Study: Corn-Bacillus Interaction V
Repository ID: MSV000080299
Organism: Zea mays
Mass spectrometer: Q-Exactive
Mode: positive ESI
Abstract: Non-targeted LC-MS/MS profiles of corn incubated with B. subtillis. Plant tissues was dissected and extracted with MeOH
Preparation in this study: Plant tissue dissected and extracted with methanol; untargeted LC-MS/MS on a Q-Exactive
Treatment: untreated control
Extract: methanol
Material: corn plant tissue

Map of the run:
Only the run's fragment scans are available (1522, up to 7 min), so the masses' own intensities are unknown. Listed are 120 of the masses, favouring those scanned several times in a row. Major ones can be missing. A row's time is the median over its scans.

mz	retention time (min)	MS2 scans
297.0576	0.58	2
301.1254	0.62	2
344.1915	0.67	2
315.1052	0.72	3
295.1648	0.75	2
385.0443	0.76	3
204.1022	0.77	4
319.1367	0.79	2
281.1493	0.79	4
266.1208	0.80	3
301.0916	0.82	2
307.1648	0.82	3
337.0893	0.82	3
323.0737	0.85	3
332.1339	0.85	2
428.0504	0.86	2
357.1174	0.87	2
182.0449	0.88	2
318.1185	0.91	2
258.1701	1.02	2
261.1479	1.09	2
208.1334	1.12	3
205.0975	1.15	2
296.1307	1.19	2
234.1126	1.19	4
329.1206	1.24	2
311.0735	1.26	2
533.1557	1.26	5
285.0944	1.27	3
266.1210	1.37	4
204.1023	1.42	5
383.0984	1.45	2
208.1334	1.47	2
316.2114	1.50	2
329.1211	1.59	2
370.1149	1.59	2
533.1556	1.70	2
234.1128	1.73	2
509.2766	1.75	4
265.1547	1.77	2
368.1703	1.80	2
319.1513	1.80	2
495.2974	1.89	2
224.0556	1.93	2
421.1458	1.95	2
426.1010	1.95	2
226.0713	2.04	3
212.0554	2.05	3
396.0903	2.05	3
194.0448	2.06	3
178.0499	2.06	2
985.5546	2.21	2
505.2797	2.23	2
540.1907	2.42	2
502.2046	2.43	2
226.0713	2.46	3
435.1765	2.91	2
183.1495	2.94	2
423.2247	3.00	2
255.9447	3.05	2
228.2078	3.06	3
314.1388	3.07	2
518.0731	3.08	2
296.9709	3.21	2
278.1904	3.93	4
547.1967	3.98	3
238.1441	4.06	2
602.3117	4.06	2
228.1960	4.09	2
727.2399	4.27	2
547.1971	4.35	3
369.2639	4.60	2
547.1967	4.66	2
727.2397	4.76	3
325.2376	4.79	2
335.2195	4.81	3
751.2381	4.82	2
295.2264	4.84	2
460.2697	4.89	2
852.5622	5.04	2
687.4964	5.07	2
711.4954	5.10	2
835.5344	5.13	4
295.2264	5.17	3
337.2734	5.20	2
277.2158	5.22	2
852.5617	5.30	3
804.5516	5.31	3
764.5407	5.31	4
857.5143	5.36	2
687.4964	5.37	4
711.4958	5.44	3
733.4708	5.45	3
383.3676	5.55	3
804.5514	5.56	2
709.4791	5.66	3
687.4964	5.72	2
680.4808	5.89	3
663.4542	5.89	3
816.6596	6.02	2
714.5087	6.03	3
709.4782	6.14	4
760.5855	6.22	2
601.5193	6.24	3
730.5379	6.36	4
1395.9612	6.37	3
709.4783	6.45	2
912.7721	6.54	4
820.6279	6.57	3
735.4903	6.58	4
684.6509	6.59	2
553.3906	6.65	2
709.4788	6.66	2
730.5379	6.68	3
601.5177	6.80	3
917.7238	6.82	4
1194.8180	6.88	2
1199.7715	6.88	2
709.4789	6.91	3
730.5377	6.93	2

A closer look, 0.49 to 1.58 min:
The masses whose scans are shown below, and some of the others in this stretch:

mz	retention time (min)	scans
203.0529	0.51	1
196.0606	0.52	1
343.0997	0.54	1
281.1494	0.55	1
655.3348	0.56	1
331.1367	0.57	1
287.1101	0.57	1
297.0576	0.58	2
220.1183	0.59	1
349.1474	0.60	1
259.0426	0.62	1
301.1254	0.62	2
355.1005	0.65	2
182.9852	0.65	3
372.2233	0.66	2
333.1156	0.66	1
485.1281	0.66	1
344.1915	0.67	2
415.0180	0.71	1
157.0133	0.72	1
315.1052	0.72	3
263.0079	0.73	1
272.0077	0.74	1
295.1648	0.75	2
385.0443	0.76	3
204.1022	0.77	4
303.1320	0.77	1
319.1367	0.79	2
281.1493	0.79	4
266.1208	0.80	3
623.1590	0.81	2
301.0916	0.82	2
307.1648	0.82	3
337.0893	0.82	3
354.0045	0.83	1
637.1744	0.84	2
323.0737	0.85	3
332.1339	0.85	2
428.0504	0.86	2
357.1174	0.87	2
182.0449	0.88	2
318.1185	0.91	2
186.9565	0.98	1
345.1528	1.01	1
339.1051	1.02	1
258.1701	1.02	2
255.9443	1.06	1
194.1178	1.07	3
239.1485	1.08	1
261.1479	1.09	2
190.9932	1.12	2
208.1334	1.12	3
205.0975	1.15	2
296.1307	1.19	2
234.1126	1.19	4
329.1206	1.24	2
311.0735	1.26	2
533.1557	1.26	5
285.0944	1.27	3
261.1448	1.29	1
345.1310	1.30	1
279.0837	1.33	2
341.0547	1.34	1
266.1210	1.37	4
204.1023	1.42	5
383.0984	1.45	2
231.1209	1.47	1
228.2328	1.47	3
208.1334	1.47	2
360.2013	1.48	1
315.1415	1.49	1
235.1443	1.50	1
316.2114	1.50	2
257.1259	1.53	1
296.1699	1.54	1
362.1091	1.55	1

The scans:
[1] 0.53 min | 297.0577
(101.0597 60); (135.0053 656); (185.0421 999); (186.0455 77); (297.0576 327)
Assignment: Ion formula probably C11H14NaO8+. Confidence 0.66.
Candidates for C11H14O8 [M+Na]+, with the chance of each:
O=C(OC1OC(CO)C(O)C(O)C1O)c1ccco1 (in silico) 0.13
Erigeroside, O=c1ccocc1OC1OC(CO)C(O)C(O)C1O 0.03
none of these 0.84
Assigned peaks:
101.0597: C5H9O2+
135.0053: C5H4NaO3+
185.0421: C6H10NaO5+
297.0576: precursor

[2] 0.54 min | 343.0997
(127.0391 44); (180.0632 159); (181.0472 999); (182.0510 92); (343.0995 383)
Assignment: Ion formula probably C13H20NaO9+. Confidence 0.65.
Assigned peaks:
127.0391: C6H7O3+
181.0472: C7H10NaO4+
343.0995: precursor

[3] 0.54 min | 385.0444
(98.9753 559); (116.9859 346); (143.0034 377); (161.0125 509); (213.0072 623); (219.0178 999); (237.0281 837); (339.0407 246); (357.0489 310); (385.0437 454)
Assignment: Likely metal adduct ion. Confidence 0.56.

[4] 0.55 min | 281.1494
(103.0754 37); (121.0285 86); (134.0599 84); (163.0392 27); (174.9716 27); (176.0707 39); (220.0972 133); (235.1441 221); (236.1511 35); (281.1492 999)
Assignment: Ion C14H21N2O4+, likely [M+H]+ of C14H20N2O4; structure open. A better scan would help confirm this. Confidence 0.70.
Assigned peaks:
103.0754: C5H11O2+
121.0285: C7H5O2+
134.0599: C8H8NO+
163.0392: C9H7O3+
176.0707: C10H10NO2+
220.0972: C12H14NO3+ (C2H7NO lost)
235.1441: C13H19N2O2+ (CH2O2 lost)
236.1511: C13H20N2O2+•
281.1492: precursor

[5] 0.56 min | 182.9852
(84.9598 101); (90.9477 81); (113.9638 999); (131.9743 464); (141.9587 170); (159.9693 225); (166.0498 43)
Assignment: Likely inorganic or metal-containing ion. Confidence 0.80.

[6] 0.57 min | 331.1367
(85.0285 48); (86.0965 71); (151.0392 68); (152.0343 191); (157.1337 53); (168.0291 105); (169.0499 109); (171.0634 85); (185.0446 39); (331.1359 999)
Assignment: By mass alone: 157.1337 C8H17N2O+, 86.0965 C5H12N+, 85.0285 C4H5O2+.

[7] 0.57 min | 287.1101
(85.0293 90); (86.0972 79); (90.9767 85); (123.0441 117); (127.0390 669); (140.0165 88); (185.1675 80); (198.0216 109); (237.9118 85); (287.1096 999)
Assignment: By mass alone: 123.0441 C7H7O2+, 86.0972 C5H12N+.

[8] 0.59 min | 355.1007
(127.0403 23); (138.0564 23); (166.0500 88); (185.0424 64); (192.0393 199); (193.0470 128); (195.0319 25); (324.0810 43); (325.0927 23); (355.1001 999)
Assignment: Tentatively Leonuriside A, COc1cc(O)cc(OC)c1OC1OC(CO)C(O)C(O)C1O or a related isomer (C14H20O9, [M+Na]+). Confidence 0.52.
Candidates for C14H20O9 [M+Na]+, with the chance of each:
Leonuriside A, COc1cc(O)cc(OC)c1OC1OC(CO)C(O)C(O)C1O 0.18
Koaburaside, COc1cc(OC2OC(CO)C(O)C(O)C2O)cc(OC)c1O 0.08
none of these 0.74
Assigned peaks:
185.0424: C6H10NaO5+
192.0393: C8H9NaO4+•
193.0470: C8H10NaO4+
324.0810: C13H17NaO8+•
355.1001: precursor

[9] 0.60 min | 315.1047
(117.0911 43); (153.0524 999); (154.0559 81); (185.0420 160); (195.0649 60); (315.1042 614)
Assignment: Ion C12H20NaO8+, likely [M+Na]+ of C12H20O8; structure open. A better scan would help confirm this. Confidence 0.71.
Assigned peaks:
117.0911: C6H13O2+
153.0524: C6H10NaO3+
185.0420: C6H10NaO5+
195.0649: C10H11O4+
315.1042: precursor

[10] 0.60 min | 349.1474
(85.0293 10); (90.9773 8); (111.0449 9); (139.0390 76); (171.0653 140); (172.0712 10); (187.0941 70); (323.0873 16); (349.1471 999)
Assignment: Ion C13H26NaO9+, likely [M+Na]+ of C13H26O9; structure open. Confidence 0.89.
Assigned peaks:
85.0293: C4H5O2+
111.0449: C6H7O2+
139.0390: C7H7O3+
171.0653: C8H11O4+
187.0941: C7H16NaO4+
349.1471: precursor

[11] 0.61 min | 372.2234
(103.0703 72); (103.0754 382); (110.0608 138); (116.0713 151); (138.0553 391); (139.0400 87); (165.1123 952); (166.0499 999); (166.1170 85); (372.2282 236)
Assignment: By mass alone: 138.0553 C7H8NO2+, 116.0713 C5H10NO2+, 110.0608 C6H8NO+, 103.0754 C5H11O2+.

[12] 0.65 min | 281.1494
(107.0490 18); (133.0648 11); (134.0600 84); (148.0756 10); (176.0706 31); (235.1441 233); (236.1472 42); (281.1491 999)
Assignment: Ion formula probably C14H21N2O4+. Confidence 0.90. Likely class: Carboxylic acids and derivatives.
Candidates for C14H20N2O4 [M+H]+, with the chance of each:
CCC(C)C(N=Cc1c(CO)cnc(C)c1O)C(=O)O 0.17
Val-Tyr, CC(C)C(N)C(=O)NC(Cc1ccc(O)cc1)C(=O)O 0.03
none of these 0.80
Assigned peaks:
107.0490: C7H7O+
133.0648: C9H9O+
134.0600: C8H8NO+
148.0756: C9H10NO+
176.0706: C10H10NO2+
235.1441: C13H19N2O2+ (CH2O2 lost)
281.1491: precursor

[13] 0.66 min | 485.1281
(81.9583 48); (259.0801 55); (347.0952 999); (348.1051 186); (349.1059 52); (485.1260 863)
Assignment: Ion C19H26NaO13+, likely [M+Na]+ of C19H26O13; structure open. This ion alone may not settle the call. Confidence 0.80.
Assigned peaks:
347.0952: C12H20NaO10+
348.1051: C14H20O10+•
485.1260: precursor

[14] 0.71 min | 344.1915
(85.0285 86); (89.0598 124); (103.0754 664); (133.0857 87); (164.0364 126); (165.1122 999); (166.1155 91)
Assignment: Appears at about the same time as scan 10, and the two masses fit one molecule, C13H26O9, as [M+Na]+ there and [M+NH4]+ here. So this ion is probably C13H30NO9+.
Candidates for C13H26O9 [M+NH4]+, with the chance of each:
COCCOCCOCCOC1OC(CO)C(O)C(O)C1O (in silico) 0.20
none of these 0.80
Assigned peaks:
85.0285: C4H5O2+
89.0598: C4H9O2+
103.0754: C5H11O2+
133.0857: C6H13O3+
165.1122: C7H17O4+

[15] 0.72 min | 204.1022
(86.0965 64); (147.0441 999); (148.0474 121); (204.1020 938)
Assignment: The ion is C12H14NO2+. Confidence 0.99.
Assigned peaks:
147.0441: C9H7O2+ (C3H7N lost)
204.1020: precursor

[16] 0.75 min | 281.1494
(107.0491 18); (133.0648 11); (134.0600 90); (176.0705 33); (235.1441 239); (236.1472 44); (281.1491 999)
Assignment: Ion formula probably C14H21N2O4+. Confidence 0.90. Likely class: Carboxylic acids and derivatives.
Candidates for C14H20N2O4 [M+H]+, with the chance of each:
CCC(C)C(N=Cc1c(CO)cnc(C)c1O)C(=O)O 0.17
Val-Tyr, CC(C)C(N)C(=O)NC(Cc1ccc(O)cc1)C(=O)O 0.03
none of these 0.80
Assigned peaks:
107.0491: C7H7O+
133.0648: C9H9O+
134.0600: C8H8NO+
176.0705: C10H10NO2+
235.1441: C13H19N2O2+ (CH2O2 lost)
281.1491: precursor

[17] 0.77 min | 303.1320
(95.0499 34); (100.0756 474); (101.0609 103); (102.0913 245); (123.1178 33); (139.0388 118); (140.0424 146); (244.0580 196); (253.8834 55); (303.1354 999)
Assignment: Mass differences fit C3H9N to 244.0580. By mass alone: 102.0913 C5H12NO+, 100.0756 C5H10NO+, 95.0499 C6H7O+.

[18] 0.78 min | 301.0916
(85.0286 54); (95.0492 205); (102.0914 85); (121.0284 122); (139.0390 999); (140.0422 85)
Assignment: Ion C13H17O8+, likely [M+H]+ of C13H16O8; structure open. Confidence 0.99. Likely class: Organooxygen compounds.
Candidates for C13H16O8 [M+H]+, with the chance of each:
Benzoic acid + 1O, O-Hex, O=C(O)c1ccc(OC2OC(CO)C(O)C(O)C2O)cc1 0.10
1-(4-Hydroxybenzoyl)glucose, O=C(OC1OC(CO)C(O)C(O)C1O)c1ccc(O)cc1 0.09
none of these 0.81
Assigned peaks:
85.0286: C4H5O2+
95.0492: C6H7O+
121.0284: C7H5O2+
139.0390: C7H7O3+

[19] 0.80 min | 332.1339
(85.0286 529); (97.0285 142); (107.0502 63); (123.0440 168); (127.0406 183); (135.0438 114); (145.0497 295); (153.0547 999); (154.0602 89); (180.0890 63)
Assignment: Ion C14H22NO8+, likely [M+NH4]+ of C14H18O8; structure open. Confidence 0.94.
Assigned peaks:
85.0286: C4H5O2+
97.0285: C5H5O2+
107.0502: C7H7O+
123.0440: C7H7O2+
135.0438: C8H7O2+
145.0497: C6H9O4+
153.0547: C8H9O3+

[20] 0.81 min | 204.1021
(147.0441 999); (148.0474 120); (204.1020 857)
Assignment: The ion is C12H14NO2+. Confidence 0.99.
Assigned peaks:
147.0441: C9H7O2+ (C3H7N lost)
204.1020: precursor

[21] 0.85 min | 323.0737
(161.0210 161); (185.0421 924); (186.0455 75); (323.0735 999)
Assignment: Elutes with scan 18, and together they fit one molecule, C13H16O8, as [M+H]+ there and [M+Na]+ here. That would make the ion C13H16NaO8+.
Candidates for C13H16O8 [M+Na]+, with the chance of each:
1-(4-Hydroxybenzoyl)glucose, O=C(OC1OC(CO)C(O)C(O)C1O)c1ccc(O)cc1 0.04
Benzoic acid + 1O, O-Hex, O=C(O)c1ccccc1OC1OC(CO)C(O)C(O)C1O 0.04
glucosyl salicylate, O=C(OC1OC(CO)C(O)C(O)C1O)c1ccccc1O 0.03
none of these 0.89
Assigned peaks:
161.0210: C7H6NaO3+
185.0421: C6H10NaO5+
323.0735: precursor

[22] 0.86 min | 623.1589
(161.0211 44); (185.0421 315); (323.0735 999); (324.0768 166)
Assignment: Comes out with scan 18, and the two masses fit one molecule, C13H16O8, as [M+H]+ there and [2M+Na]+ here. So this ion is probably C26H32NaO16+.
Assigned peaks:
161.0211: C7H6NaO3+
185.0421: C6H10NaO5+
323.0735: C13H16NaO8+

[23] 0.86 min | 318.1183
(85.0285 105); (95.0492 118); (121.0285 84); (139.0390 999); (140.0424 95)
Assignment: Tentatively Benzoic acid + 1O, O-Hex, O=C(O)c1ccc(OC2OC(CO)C(O)C(O)C2O)cc1 or a related isomer (C13H16O8, [M+NH4]+). Confidence 0.62. Likely class: Organooxygen compounds.
Candidates for C13H16O8 [M+NH4]+, with the chance of each:
Benzoic acid + 1O, O-Hex, O=C(O)c1ccc(OC2OC(CO)C(O)C(O)C2O)cc1 0.14
glucosyl salicylate, O=C(OC1OC(CO)C(O)C(O)C1O)c1ccccc1O 0.04
1-(4-Hydroxybenzoyl)glucose, O=C(OC1OC(CO)C(O)C(O)C1O)c1ccc(O)cc1 0.04
none of these 0.78
Assigned peaks:
85.0285: C4H5O2+
95.0492: C6H7O+
121.0285: C7H5O2+
139.0390: C7H7O3+

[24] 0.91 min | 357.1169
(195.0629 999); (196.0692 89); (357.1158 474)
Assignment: Ion C14H22NaO9+, likely [M+Na]+ of C14H22O9; structure open. Confidence 0.93.
Assigned peaks:
195.0629: C8H12NaO4+
357.1158: precursor

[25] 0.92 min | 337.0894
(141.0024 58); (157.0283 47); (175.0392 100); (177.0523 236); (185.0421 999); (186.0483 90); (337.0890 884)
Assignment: Appears at about the same time as scan 19, and together they fit one molecule, C14H18O8, as [M+NH4]+ there and [M+Na]+ here. So this ion is probably C14H18NaO8+.
Assigned peaks:
175.0392: C10H7O3+
177.0523: C8H10NaO3+
185.0421: C6H10NaO5+
337.0890: precursor

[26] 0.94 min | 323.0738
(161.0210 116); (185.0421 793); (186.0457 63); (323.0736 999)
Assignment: Comes out with scan 23, and together they fit one molecule, C13H16O8, as [M+NH4]+ there and [M+Na]+ here. So this ion is probably C13H16NaO8+.
Candidates for C13H16O8 [M+Na]+, with the chance of each:
1-(4-Hydroxybenzoyl)glucose, O=C(OC1OC(CO)C(O)C(O)C1O)c1ccc(O)cc1 0.04
Benzoic acid + 1O, O-Hex, O=C(O)c1ccccc1OC1OC(CO)C(O)C(O)C1O 0.04
glucosyl salicylate, O=C(OC1OC(CO)C(O)C(O)C1O)c1ccccc1O 0.03
none of these 0.89
Assigned peaks:
161.0210: C7H6NaO3+
185.0421: C6H10NaO5+
323.0736: precursor

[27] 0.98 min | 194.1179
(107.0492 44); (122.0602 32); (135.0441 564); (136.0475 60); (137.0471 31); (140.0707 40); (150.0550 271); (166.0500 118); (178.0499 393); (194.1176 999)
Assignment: The ion is C11H16NO2+. Confidence 0.98.
Assigned peaks:
107.0492: C7H7O+ (C4H9NO lost)
122.0602: C7H8NO+ (C4H8O lost)
135.0441: C8H7O2+ (C3H9N lost)
140.0707: C7H10NO2+ (C4H6 lost)
150.0550: C8H8NO2+ (C3H8 lost)
194.1176: precursor

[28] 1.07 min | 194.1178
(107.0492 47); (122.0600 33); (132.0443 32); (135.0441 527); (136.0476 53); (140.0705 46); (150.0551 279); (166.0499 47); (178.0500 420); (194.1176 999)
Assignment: The ion is C11H16NO2+. Confidence 0.98.
Assigned peaks:
107.0492: C7H7O+ (C4H9NO lost)
122.0600: C7H8NO+ (C4H8O lost)
132.0443: C8H6NO+
135.0441: C8H7O2+ (C3H9N lost)
140.0705: C7H10NO2+ (C4H6 lost)
150.0551: C8H8NO2+ (C3H8 lost)
194.1176: precursor

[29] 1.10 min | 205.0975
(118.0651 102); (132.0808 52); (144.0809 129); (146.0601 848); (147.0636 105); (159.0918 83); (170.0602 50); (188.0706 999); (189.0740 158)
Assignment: Neutral formula C11H12N2O2 ([M+H]+); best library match Tryptophan, SMILES c12ccccc1c(CC(N)C(=O)O)c[nH]2. Could also be O=C(O)CNCc1c[nH]c2ccccc12. Compound class: Organoheterocyclic compounds > Indoles and derivatives.
Assigned peaks:
118.0651: C8H8N+ (C3H5NO2 lost)
132.0808: C9H10N+ (C2H3NO2 lost)
144.0809: C10H10N+ (CH3NO2 lost)
146.0601: C9H8NO+ (C2H5NO lost)
159.0918: C10H11N2+ (CH2O2 lost)
170.0602: C11H8NO+ (H2O + NH3 lost)
188.0706: C11H10NO2+ (NH3 lost)

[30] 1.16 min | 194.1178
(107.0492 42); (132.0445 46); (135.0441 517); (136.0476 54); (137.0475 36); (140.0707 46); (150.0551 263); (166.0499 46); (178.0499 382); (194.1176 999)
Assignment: The ion is C11H16NO2+. Confidence 0.98.
Assigned peaks:
107.0492: C7H7O+ (C4H9NO lost)
132.0445: C8H6NO+
135.0441: C8H7O2+ (C3H9N lost)
140.0707: C7H10NO2+ (C4H6 lost)
150.0551: C8H8NO2+ (C3H8 lost)
194.1176: precursor

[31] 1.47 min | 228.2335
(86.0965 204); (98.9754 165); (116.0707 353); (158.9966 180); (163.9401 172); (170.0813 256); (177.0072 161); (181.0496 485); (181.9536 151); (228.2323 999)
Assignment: Ion formula probably C14H30NO+. A better scan would help confirm this. Some main peaks are unassigned, so the spectrum may be mixed.

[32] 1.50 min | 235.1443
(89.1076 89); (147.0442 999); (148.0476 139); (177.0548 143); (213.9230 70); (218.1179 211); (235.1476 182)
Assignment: [M+H]+ of C13H18N2O2, probably Coumaroyl putrescin, NCCCCNC(=O)C=Cc1ccc(O)cc1. Confidence 0.77. Likely class: Cinnamic acids and derivatives.
Candidates for C13H18N2O2 [M+H]+, with the chance of each:
Coumaroyl putrescin, NCCCCNC(=O)C=Cc1ccc(O)cc1 0.77
none of these 0.23
Assigned peaks:
89.1076: C4H13N2+ (*NCCCCN)
147.0442: C9H7O2+ coumaroyl acylium
218.1179: C13H16NO2+ (NH3 lost)

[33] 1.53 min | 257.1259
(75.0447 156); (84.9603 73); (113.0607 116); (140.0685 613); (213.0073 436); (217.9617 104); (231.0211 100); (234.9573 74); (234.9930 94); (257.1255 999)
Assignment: Comes out with scan 32, and the two masses fit one molecule, C13H18N2O2, as [M+H]+ there and [M+Na]+ here. That would make the ion C13H18N2NaO2+.

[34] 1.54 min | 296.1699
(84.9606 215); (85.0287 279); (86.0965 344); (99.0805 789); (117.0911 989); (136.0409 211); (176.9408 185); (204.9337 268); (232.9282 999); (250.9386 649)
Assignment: Ion formula probably C12H26NO7+. Some main peaks are unassigned, so the spectrum may be mixed.

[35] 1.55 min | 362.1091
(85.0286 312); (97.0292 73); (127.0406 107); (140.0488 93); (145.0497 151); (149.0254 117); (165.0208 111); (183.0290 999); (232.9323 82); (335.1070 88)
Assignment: Ion C14H20NO10+, likely [M+NH4]+ of C14H16O10; structure open. Confidence 0.74.
Assigned peaks:
85.0286: C4H5O2+
97.0292: C5H5O2+
145.0497: C6H9O4+
183.0290: C8H7O5+

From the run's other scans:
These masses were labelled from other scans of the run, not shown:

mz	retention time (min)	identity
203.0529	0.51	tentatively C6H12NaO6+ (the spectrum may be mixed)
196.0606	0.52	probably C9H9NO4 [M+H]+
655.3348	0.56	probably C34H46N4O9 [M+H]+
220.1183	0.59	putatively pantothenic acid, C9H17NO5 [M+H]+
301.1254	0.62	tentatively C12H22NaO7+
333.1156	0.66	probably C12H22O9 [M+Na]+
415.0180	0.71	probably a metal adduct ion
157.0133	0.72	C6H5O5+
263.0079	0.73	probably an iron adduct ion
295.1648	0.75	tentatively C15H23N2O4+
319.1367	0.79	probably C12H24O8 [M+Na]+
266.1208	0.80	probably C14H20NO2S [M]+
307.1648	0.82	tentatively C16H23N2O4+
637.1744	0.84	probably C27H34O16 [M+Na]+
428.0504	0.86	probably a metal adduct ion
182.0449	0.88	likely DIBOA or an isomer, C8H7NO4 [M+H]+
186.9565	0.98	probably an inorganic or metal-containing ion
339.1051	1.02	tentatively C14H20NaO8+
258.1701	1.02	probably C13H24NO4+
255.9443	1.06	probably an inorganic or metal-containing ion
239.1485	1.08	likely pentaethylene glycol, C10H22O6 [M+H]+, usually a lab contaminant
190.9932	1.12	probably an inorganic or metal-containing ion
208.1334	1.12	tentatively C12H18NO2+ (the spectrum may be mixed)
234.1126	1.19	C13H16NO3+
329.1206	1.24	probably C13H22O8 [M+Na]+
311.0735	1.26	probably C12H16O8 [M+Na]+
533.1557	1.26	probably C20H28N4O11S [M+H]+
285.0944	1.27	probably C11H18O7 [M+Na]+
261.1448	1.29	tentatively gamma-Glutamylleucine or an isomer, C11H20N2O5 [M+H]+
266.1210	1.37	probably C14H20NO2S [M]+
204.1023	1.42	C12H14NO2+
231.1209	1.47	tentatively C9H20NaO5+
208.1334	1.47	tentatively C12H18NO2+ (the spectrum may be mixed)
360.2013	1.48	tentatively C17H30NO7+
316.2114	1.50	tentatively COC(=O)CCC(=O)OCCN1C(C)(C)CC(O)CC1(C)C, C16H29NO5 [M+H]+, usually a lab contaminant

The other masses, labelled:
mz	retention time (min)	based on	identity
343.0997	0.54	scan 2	tentatively C13H20NaO9+
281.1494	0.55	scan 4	probably C14H20N2O4 [M+H]+
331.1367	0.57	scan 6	unassigned
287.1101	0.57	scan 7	unassigned
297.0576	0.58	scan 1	tentatively C11H14NaO8+
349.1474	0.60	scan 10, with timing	probably [M+Na]+ of the molecule that gives 344.1915 (C13H26O9)
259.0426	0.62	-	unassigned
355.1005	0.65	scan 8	tentatively Leonuriside A or an isomer, C14H20O9 [M+Na]+
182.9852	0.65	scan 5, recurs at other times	probably an inorganic or metal-containing ion (perhaps background, or a peak's tail)
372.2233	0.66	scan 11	unassigned
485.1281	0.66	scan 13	probably C19H26O13 [M+Na]+
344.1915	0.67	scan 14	probably C13H26O9 [M+NH4]+
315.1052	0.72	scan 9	probably C12H20O8 [M+Na]+
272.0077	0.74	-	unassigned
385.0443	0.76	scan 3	probably a metal adduct ion
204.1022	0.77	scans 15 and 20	C12H14NO2+
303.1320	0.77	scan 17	unassigned
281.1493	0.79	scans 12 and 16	tentatively C14H21N2O4+
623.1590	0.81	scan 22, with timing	probably [2M+Na]+ of the molecule that gives 301.0916 (C13H16O8)
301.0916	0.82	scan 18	probably C13H16O8 [M+H]+
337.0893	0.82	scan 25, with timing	probably [M+Na]+ of the molecule that gives 332.1339 (C14H18O8)
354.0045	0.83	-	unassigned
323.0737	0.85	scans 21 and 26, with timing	probably [M+Na]+ of the molecule that gives 318.1185 (tentatively Benzoic acid + 1O, O-Hex or an isomer)
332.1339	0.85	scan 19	probably C14H18O8 [M+NH4]+
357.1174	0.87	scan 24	probably C14H22O9 [M+Na]+
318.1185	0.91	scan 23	tentatively Benzoic acid + 1O, O-Hex or an isomer, C13H16O8 [M+NH4]+
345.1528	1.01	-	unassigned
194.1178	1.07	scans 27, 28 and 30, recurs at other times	C11H16NO2+ (perhaps background, or a peak's tail)
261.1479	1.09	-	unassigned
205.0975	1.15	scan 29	putatively Tryptophan or an isomer, C11H12N2O2 [M+H]+
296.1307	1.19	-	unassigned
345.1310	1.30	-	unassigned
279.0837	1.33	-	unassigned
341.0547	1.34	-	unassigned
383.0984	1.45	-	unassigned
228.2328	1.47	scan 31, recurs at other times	tentatively C14H30NO+ (the spectrum may be mixed) (perhaps background, or a peak's tail)
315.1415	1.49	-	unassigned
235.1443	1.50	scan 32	likely Coumaroyl putrescin, C13H18N2O2 [M+H]+
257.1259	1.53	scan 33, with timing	probably [M+Na]+ of the molecule that gives 235.1443 (likely Coumaroyl putrescin)
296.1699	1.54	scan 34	tentatively C12H26NO7+ (the spectrum may be mixed)
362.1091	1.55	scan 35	probably C14H16O10 [M+NH4]+

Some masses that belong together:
- At 0.67 min, 2 masses probably come from one molecule, C13H26O9: 344.1915 [M+NH4]+ and 349.1474 [M+Na]+.
- At 0.82 min, 2 masses probably come from one molecule, C13H16O8: 301.0916 [M+H]+ and 623.1590 [2M+Na]+.
- At 0.85 min, 2 masses probably come from one molecule, C14H18O8: 332.1339 [M+NH4]+ and 337.0893 [M+Na]+.
- At 0.91 min, 2 masses probably come from one molecule, tentatively Benzoic acid + 1O, O-Hex or an isomer (C13H16O8): 318.1185 [M+NH4]+ and 323.0737 [M+Na]+.
- At 1.50 min, 2 masses probably come from one molecule, likely Coumaroyl putrescin (C13H18N2O2): 235.1443 [M+H]+ and 257.1259 [M+Na]+.